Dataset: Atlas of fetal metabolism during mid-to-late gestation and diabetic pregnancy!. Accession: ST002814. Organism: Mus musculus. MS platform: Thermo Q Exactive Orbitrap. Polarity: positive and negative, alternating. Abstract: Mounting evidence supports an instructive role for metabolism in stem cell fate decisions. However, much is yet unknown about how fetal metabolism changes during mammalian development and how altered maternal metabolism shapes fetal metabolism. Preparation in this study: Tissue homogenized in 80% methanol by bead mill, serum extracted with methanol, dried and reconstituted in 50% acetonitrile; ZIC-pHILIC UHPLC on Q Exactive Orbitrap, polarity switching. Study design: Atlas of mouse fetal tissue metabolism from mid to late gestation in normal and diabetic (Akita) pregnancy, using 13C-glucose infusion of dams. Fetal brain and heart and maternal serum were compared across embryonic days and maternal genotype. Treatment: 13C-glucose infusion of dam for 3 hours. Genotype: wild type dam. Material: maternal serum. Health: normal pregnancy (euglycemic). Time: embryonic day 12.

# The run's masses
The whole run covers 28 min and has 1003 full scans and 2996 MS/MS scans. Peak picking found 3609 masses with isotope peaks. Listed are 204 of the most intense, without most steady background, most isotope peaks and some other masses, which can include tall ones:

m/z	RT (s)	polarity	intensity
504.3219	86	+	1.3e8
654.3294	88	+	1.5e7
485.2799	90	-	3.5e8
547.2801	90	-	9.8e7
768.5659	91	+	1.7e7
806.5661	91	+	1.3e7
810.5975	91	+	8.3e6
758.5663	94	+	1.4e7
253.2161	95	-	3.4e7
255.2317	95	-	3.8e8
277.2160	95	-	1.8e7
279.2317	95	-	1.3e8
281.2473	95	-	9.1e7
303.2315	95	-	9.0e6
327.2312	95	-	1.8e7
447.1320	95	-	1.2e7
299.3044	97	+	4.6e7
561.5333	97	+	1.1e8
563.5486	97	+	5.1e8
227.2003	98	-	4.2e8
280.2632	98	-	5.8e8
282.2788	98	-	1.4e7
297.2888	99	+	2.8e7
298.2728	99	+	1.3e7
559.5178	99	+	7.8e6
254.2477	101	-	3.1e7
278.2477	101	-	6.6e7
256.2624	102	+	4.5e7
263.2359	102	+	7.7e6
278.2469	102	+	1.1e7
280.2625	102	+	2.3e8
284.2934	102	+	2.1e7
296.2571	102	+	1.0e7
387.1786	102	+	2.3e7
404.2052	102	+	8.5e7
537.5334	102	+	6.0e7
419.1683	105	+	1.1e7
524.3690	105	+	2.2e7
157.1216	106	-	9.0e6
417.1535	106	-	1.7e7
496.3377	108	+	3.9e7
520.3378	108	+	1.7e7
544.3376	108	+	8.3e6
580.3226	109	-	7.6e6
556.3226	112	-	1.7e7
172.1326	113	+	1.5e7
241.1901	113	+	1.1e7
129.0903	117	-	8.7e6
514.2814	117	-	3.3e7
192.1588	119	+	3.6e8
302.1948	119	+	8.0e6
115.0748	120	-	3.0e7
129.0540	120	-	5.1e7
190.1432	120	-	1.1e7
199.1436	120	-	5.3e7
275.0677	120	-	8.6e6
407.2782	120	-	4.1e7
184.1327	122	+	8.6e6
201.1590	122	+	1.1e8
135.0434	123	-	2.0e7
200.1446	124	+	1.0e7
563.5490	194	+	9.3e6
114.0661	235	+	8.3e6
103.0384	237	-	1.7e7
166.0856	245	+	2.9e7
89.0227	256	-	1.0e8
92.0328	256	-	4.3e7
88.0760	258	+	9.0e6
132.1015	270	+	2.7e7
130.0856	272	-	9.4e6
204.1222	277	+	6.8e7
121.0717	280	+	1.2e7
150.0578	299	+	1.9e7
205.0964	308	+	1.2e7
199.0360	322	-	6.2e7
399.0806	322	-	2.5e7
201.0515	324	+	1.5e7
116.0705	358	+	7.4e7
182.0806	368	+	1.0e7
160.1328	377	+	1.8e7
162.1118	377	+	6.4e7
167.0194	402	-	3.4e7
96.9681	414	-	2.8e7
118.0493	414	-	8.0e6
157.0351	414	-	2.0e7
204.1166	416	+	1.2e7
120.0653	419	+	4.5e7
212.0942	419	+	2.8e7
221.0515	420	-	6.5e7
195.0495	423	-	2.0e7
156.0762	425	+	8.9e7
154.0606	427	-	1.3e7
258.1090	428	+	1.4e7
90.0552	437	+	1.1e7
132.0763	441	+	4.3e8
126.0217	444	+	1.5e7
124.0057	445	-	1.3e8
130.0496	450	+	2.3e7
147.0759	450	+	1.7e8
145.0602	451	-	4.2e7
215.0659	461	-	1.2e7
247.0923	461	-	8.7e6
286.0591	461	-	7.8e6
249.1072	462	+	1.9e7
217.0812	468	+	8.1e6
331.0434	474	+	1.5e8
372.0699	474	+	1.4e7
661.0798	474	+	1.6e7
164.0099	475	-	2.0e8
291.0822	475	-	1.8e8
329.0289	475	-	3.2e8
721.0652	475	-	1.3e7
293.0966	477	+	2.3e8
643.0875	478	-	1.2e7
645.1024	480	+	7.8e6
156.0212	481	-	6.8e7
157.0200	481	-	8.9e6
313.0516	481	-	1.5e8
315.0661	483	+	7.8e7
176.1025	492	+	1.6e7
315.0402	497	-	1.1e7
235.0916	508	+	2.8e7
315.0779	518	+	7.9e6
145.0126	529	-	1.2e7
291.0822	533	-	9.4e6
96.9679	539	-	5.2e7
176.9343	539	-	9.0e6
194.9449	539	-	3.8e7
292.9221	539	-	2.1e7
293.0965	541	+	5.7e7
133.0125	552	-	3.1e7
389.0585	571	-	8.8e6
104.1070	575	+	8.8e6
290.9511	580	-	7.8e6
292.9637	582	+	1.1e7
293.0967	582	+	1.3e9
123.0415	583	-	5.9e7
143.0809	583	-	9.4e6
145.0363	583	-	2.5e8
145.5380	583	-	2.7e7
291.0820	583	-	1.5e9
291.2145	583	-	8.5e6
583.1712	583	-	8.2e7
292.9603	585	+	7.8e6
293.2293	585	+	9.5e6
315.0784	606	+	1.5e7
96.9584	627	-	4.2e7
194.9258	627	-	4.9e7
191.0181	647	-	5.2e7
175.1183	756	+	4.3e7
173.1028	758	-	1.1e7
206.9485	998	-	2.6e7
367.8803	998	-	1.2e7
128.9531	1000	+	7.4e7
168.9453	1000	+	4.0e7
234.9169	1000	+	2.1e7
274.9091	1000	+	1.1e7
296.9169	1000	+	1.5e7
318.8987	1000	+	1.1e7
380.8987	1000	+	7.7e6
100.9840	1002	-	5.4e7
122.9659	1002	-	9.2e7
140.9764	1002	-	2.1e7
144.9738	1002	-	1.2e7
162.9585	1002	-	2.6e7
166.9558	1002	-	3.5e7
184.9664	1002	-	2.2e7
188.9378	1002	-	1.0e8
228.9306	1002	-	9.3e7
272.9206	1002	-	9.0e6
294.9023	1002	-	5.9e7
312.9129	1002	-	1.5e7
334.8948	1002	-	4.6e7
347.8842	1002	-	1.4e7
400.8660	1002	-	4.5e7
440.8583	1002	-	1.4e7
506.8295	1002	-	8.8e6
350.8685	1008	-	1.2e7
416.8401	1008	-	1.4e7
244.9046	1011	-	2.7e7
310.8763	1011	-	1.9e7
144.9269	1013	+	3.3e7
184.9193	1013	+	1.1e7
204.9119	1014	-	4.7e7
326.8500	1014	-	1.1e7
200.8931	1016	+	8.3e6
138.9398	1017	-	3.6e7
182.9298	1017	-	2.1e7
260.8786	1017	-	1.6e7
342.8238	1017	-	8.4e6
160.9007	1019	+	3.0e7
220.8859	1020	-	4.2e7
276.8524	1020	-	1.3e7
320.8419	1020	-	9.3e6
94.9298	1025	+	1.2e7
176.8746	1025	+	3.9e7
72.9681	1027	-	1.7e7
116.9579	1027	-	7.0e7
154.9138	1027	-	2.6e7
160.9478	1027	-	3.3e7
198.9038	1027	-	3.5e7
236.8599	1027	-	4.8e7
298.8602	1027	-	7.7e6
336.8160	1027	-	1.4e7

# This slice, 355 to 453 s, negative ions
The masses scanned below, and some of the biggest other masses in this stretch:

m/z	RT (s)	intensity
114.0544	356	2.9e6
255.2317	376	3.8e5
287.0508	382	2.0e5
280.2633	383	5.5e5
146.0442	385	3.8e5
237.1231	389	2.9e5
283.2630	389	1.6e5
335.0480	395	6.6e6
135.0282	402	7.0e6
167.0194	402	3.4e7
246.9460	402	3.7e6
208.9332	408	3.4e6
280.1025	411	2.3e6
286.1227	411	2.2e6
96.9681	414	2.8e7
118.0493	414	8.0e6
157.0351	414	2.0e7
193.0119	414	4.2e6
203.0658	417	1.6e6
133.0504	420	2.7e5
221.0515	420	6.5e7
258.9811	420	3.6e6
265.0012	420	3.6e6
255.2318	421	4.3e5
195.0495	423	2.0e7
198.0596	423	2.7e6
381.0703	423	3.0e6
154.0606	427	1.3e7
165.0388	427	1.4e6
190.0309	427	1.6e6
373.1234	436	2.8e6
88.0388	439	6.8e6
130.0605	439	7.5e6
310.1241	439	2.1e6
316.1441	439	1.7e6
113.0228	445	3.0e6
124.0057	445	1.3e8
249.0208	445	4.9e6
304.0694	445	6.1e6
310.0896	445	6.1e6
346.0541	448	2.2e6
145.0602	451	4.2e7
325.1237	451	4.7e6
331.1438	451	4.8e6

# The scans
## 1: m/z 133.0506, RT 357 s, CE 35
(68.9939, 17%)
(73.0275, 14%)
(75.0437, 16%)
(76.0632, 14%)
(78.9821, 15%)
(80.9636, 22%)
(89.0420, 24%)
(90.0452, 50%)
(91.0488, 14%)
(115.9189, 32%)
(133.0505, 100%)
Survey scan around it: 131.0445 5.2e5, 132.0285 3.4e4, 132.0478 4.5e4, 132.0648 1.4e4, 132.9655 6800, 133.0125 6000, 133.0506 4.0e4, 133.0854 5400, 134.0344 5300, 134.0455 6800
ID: Composition C5H9O4-; not identified further. This scan alone may not settle the call. Much of the strong signal is not assigned to this ion.

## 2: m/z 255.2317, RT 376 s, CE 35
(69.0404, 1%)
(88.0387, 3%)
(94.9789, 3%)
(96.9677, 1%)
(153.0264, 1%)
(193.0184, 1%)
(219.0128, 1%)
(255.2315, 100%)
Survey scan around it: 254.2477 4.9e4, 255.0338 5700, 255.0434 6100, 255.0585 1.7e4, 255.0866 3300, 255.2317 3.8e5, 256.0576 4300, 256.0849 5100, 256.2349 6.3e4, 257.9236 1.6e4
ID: Ion C16H31O2-, likely [M-H]- of C16H32O2; structure open.

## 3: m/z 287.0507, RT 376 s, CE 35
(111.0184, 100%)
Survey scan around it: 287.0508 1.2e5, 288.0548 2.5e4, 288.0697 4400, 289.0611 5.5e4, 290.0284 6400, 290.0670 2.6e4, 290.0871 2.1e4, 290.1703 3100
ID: Tentative composition C10H11N2O8-.

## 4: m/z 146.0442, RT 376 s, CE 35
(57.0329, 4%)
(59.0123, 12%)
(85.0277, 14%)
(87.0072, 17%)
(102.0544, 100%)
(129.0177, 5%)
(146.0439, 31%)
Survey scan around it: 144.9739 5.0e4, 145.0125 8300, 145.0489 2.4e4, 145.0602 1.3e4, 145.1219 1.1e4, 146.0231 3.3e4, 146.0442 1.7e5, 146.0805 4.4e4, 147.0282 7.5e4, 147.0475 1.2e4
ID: Composition C5H8NO4-; not identified further. This scan alone may not settle the call.

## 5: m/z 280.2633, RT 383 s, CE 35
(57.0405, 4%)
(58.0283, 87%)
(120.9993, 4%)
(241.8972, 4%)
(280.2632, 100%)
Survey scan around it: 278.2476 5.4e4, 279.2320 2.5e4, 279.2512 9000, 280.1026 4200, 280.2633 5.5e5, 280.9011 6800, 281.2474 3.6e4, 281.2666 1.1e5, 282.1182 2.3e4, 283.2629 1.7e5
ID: Tentative composition C18H34NO-.

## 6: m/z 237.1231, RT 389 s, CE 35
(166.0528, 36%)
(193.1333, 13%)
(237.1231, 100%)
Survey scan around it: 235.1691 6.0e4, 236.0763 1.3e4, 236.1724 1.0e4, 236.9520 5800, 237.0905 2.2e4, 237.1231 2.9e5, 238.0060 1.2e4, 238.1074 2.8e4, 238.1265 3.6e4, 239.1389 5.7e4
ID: Tentative composition C12H17N2O3-. This scan alone may not settle the call.

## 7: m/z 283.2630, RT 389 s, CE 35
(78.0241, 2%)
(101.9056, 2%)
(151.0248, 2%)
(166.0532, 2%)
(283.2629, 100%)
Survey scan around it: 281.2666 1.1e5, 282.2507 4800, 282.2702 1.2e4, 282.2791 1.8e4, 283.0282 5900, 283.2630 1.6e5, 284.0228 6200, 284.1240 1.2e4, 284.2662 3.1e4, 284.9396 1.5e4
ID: Composition C18H35O2-; not identified further.

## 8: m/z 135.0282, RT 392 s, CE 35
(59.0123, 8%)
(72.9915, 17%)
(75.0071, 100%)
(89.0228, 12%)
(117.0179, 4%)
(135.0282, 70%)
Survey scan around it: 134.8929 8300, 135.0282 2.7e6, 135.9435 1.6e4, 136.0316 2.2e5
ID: Neutral losses: CH2O2 to 89.0228, C2H4O2 to 75.0071.

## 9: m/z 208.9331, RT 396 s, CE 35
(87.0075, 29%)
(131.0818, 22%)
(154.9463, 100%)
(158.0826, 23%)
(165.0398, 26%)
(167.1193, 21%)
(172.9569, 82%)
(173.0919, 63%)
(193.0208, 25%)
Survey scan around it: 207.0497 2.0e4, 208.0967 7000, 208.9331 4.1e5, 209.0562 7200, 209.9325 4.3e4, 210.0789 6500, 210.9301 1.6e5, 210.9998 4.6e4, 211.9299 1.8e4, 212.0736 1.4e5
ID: Tentative composition C7H4Cl3O-. Much of the strong signal is not assigned to this ion.

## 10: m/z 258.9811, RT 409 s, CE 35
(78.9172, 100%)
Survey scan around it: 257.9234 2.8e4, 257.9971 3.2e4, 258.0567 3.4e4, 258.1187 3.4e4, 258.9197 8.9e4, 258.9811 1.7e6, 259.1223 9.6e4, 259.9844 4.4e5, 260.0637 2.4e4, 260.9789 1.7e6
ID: Likely inorganic or metal-containing ion. Confidence 0.80.

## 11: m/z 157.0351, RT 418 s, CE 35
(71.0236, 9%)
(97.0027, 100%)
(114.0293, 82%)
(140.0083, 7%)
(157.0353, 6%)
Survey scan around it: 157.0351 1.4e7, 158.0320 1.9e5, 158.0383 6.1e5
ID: Tentative composition C4H5N4O3-. This spectrum alone may not be enough to confirm it. Much of the strong signal is not assigned to this ion.

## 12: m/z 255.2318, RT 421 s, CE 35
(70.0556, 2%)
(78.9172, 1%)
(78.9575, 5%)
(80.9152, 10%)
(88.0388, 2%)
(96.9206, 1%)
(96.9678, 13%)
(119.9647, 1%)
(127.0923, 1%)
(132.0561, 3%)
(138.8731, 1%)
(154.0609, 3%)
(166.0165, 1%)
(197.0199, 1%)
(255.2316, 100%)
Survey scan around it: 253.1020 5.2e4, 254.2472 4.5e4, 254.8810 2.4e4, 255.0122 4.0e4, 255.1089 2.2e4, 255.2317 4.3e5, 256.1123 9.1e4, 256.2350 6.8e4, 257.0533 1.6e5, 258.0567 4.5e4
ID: Composition C16H31O2-; not identified further.

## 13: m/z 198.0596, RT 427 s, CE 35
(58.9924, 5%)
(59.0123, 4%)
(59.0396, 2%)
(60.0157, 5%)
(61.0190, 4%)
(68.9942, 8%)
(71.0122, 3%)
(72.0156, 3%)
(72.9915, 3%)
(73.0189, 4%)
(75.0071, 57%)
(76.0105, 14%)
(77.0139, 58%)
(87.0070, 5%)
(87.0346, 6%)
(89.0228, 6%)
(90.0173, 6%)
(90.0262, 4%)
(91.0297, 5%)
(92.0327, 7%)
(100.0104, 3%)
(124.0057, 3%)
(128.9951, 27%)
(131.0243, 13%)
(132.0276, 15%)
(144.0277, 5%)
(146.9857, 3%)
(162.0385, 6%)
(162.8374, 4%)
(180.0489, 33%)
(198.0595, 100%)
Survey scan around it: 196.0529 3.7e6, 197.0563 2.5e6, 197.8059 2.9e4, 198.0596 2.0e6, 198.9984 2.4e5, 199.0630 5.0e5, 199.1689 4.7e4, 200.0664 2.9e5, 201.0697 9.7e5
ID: Neutral losses: H2O to 180.0489.

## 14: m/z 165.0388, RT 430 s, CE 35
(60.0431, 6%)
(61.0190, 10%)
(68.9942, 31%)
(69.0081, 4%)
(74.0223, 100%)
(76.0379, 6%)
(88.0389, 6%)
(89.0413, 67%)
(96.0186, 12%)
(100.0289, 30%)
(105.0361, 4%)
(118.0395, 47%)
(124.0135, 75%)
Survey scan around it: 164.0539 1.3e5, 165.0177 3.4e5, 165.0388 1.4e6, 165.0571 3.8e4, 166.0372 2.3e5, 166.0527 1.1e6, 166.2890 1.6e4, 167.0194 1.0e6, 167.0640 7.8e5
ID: Composition C5H9O6-; not identified further. This scan alone may not settle the call. Much of the strong signal is not assigned to this ion.

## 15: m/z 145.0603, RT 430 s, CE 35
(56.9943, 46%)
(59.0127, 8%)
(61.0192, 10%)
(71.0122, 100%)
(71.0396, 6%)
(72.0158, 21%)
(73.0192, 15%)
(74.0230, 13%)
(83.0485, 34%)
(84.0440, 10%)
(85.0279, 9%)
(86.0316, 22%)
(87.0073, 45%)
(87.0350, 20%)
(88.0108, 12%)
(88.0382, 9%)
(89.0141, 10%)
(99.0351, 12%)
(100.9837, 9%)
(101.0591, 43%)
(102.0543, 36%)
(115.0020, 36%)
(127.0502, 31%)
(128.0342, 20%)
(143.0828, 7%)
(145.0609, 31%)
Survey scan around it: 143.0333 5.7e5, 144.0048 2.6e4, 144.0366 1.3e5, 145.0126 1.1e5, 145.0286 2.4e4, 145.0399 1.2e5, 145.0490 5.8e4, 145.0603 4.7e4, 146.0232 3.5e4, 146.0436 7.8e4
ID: Tentative composition C5H9N2O3-. This scan alone may not settle the call. Much of the strong signal is not assigned to this ion. The spectrum may be mixed.

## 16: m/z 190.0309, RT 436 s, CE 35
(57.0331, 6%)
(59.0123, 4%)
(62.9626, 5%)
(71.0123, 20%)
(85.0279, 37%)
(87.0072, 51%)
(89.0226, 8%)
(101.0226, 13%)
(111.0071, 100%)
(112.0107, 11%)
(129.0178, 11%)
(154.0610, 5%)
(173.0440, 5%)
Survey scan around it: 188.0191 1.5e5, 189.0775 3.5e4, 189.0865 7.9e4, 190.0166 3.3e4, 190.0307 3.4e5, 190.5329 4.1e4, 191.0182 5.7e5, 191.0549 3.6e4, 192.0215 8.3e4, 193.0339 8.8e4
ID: Likely multiply charged ion. Another ion of the same compound would help confirm this. Confidence 0.90.

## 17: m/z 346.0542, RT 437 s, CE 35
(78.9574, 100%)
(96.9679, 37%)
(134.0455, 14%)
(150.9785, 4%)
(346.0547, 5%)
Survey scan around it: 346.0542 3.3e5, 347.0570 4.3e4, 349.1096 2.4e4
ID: Tentative composition C10H13N5O7P-. This scan alone may not settle the call. Much of the strong signal is not assigned to this ion.

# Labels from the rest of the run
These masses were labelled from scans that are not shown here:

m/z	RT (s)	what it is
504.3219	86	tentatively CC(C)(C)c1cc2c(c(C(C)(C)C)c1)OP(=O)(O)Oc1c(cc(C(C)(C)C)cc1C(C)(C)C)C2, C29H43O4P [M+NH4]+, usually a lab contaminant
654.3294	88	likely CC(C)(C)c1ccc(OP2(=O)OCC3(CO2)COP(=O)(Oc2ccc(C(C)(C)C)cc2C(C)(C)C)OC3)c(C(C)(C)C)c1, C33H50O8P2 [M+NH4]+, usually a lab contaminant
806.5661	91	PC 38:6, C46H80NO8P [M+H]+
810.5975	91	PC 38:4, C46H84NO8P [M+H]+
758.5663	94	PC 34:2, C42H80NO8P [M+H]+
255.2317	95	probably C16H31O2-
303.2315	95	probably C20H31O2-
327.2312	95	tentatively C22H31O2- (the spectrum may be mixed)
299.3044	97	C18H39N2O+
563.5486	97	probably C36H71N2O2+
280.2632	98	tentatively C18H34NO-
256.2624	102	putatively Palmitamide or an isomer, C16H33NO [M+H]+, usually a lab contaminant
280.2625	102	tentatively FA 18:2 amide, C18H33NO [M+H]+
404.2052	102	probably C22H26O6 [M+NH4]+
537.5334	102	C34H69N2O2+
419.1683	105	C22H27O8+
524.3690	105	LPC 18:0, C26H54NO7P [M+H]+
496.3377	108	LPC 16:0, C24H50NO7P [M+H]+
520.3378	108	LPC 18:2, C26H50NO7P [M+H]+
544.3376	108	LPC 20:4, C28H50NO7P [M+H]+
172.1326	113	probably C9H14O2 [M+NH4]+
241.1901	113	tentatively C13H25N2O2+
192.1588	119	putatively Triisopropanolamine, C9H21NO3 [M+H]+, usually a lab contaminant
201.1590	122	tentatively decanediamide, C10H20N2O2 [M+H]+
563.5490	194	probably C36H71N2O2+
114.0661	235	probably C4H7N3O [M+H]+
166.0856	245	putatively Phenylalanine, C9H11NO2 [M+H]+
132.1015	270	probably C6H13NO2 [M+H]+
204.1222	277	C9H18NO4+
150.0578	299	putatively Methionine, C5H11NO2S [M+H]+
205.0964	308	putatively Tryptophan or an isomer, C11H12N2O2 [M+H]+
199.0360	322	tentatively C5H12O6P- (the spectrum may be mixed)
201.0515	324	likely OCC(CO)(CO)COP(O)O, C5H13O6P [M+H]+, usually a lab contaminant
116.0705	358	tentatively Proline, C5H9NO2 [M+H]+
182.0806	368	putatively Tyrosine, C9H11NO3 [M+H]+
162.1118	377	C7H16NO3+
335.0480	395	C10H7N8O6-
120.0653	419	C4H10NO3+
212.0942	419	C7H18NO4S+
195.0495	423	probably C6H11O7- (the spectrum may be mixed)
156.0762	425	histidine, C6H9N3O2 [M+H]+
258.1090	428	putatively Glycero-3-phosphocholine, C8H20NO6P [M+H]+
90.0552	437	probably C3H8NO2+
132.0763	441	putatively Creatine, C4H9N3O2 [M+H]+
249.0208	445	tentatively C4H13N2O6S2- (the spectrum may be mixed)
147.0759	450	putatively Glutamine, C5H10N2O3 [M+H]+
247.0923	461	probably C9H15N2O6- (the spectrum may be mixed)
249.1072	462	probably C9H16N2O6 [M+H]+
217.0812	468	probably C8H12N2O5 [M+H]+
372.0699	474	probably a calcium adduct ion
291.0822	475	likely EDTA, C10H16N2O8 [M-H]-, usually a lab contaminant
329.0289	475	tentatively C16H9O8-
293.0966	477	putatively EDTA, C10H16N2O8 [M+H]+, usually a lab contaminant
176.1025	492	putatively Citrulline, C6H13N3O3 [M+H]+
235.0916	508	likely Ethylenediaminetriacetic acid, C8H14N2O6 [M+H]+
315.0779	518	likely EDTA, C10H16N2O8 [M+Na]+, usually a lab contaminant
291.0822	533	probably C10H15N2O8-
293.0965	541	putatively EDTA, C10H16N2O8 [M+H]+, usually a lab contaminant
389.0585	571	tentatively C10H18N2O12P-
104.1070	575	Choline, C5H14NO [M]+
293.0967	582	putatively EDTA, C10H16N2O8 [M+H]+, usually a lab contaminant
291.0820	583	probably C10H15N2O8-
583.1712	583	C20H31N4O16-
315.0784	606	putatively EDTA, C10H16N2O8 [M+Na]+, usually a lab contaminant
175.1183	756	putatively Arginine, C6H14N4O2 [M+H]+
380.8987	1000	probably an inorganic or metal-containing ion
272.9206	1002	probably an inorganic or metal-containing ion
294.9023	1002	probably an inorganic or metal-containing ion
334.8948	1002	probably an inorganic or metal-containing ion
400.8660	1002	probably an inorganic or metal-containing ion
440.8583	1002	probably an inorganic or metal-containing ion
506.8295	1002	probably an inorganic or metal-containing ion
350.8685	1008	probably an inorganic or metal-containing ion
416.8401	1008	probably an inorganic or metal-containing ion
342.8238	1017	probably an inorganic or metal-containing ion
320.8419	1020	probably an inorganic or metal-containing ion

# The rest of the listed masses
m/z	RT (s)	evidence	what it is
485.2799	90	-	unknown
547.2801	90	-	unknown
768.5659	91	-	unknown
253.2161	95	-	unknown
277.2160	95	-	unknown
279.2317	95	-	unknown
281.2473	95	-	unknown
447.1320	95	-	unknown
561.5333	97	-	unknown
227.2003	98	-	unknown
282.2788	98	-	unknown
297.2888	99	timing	probably [M+NH4]+ of the molecule that gives 280.2625 (tentatively FA 18:2 amide)
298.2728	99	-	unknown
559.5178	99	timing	probably [2M+H]+ of the molecule that gives 280.2625 (tentatively FA 18:2 amide)
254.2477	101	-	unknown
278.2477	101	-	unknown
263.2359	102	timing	probably [M+H-NH3]+ of the molecule that gives 280.2625 (tentatively FA 18:2 amide)
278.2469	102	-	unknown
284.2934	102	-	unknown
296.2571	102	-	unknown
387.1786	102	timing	probably [M+H]+ of the molecule that gives 404.2052 (C22H26O6)
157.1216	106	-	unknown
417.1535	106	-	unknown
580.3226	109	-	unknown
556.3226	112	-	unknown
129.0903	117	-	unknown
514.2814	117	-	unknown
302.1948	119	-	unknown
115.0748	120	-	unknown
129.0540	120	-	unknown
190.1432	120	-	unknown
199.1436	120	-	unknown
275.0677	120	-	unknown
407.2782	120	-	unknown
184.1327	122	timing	probably [M+H-NH3]+ of the molecule that gives 201.1590 (tentatively decanediamide)
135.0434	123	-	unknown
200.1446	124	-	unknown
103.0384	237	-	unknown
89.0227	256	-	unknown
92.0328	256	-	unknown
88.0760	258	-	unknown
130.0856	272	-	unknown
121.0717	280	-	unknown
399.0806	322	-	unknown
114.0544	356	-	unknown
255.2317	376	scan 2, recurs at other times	probably C16H32O2 [M-H]- (perhaps background, or a peak's tail)
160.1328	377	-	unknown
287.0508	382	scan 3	tentatively C10H11N2O8-
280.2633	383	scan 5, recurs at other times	tentatively C18H34NO- (perhaps background, or a peak's tail)
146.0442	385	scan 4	probably C5H8NO4-
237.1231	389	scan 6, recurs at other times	tentatively C12H17N2O3- (perhaps background, or a peak's tail)
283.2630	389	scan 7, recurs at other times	probably C18H35O2- (perhaps background, or a peak's tail)
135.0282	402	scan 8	unknown
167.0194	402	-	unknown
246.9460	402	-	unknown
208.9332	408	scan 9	tentatively C7H4Cl3O- (the spectrum may be mixed)
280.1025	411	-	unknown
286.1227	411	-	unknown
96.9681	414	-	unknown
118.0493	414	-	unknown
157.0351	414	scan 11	tentatively C4H5N4O3- (the spectrum may be mixed)
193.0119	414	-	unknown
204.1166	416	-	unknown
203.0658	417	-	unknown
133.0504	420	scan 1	probably C5H9O4- (the spectrum may be mixed)
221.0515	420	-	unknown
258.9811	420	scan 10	probably an inorganic or metal-containing ion
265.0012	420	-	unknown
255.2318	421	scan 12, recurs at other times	probably C16H31O2- (perhaps background, or a peak's tail)
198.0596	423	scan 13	unknown
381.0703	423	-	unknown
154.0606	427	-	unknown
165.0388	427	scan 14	probably C5H9O6- (the spectrum may be mixed)
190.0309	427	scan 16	probably a multiply charged ion
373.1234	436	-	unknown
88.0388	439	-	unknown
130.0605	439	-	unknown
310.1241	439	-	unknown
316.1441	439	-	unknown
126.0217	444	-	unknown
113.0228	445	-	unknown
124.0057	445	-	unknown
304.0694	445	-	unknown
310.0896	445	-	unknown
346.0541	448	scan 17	tentatively C10H13N5O7P- (the spectrum may be mixed)
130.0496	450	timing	probably [M+H-NH3]+ of the molecule that gives 147.0759 (putatively Glutamine)
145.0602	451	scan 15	tentatively C5H9N2O3- (the spectrum may be mixed)
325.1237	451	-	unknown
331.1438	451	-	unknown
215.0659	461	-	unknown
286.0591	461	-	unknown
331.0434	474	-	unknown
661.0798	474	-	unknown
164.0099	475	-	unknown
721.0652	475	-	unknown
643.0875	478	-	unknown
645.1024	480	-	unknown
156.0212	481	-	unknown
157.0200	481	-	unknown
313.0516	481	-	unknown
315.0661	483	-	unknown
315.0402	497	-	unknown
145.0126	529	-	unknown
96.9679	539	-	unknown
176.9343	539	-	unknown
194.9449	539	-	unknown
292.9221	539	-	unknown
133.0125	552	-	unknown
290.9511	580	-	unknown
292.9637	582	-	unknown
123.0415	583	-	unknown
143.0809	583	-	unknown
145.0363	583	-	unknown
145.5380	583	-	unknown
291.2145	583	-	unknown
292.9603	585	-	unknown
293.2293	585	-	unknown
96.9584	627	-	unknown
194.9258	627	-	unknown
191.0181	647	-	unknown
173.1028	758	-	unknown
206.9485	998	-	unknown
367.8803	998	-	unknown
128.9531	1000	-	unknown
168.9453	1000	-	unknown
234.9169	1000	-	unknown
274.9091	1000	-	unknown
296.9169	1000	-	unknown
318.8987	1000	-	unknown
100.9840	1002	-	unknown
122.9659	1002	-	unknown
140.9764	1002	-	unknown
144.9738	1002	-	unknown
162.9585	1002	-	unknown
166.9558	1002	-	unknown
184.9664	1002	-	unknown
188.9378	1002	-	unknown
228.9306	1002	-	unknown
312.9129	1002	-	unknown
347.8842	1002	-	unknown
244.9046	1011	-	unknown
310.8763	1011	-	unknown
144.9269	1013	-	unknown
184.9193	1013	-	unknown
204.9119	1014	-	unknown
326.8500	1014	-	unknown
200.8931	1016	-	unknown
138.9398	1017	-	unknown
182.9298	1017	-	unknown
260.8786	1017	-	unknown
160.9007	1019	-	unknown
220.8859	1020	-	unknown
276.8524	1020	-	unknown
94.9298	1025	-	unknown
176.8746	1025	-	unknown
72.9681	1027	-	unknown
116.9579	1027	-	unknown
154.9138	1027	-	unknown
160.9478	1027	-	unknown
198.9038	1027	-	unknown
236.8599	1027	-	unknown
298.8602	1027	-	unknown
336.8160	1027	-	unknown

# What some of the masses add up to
- At 102 s, 4 masses probably come from one molecule, tentatively FA 18:2 amide (C18H33NO): 280.2625 [M+H]+, 297.2888 [M+NH4]+, 559.5178 [2M+H]+ and 263.2359 [M+H-NH3]+.
- At 102 s, 2 masses probably come from one molecule, C22H26O6: 404.2052 [M+NH4]+ and 387.1786 [M+H]+.
- At 122 s, 2 masses probably come from one molecule, tentatively decanediamide (C10H20N2O2): 201.1590 [M+H]+ and 184.1327 [M+H-NH3]+.
- At 450 s, 2 masses probably come from one molecule, putatively Glutamine (C5H10N2O3): 147.0759 [M+H]+ and 130.0496 [M+H-NH3]+.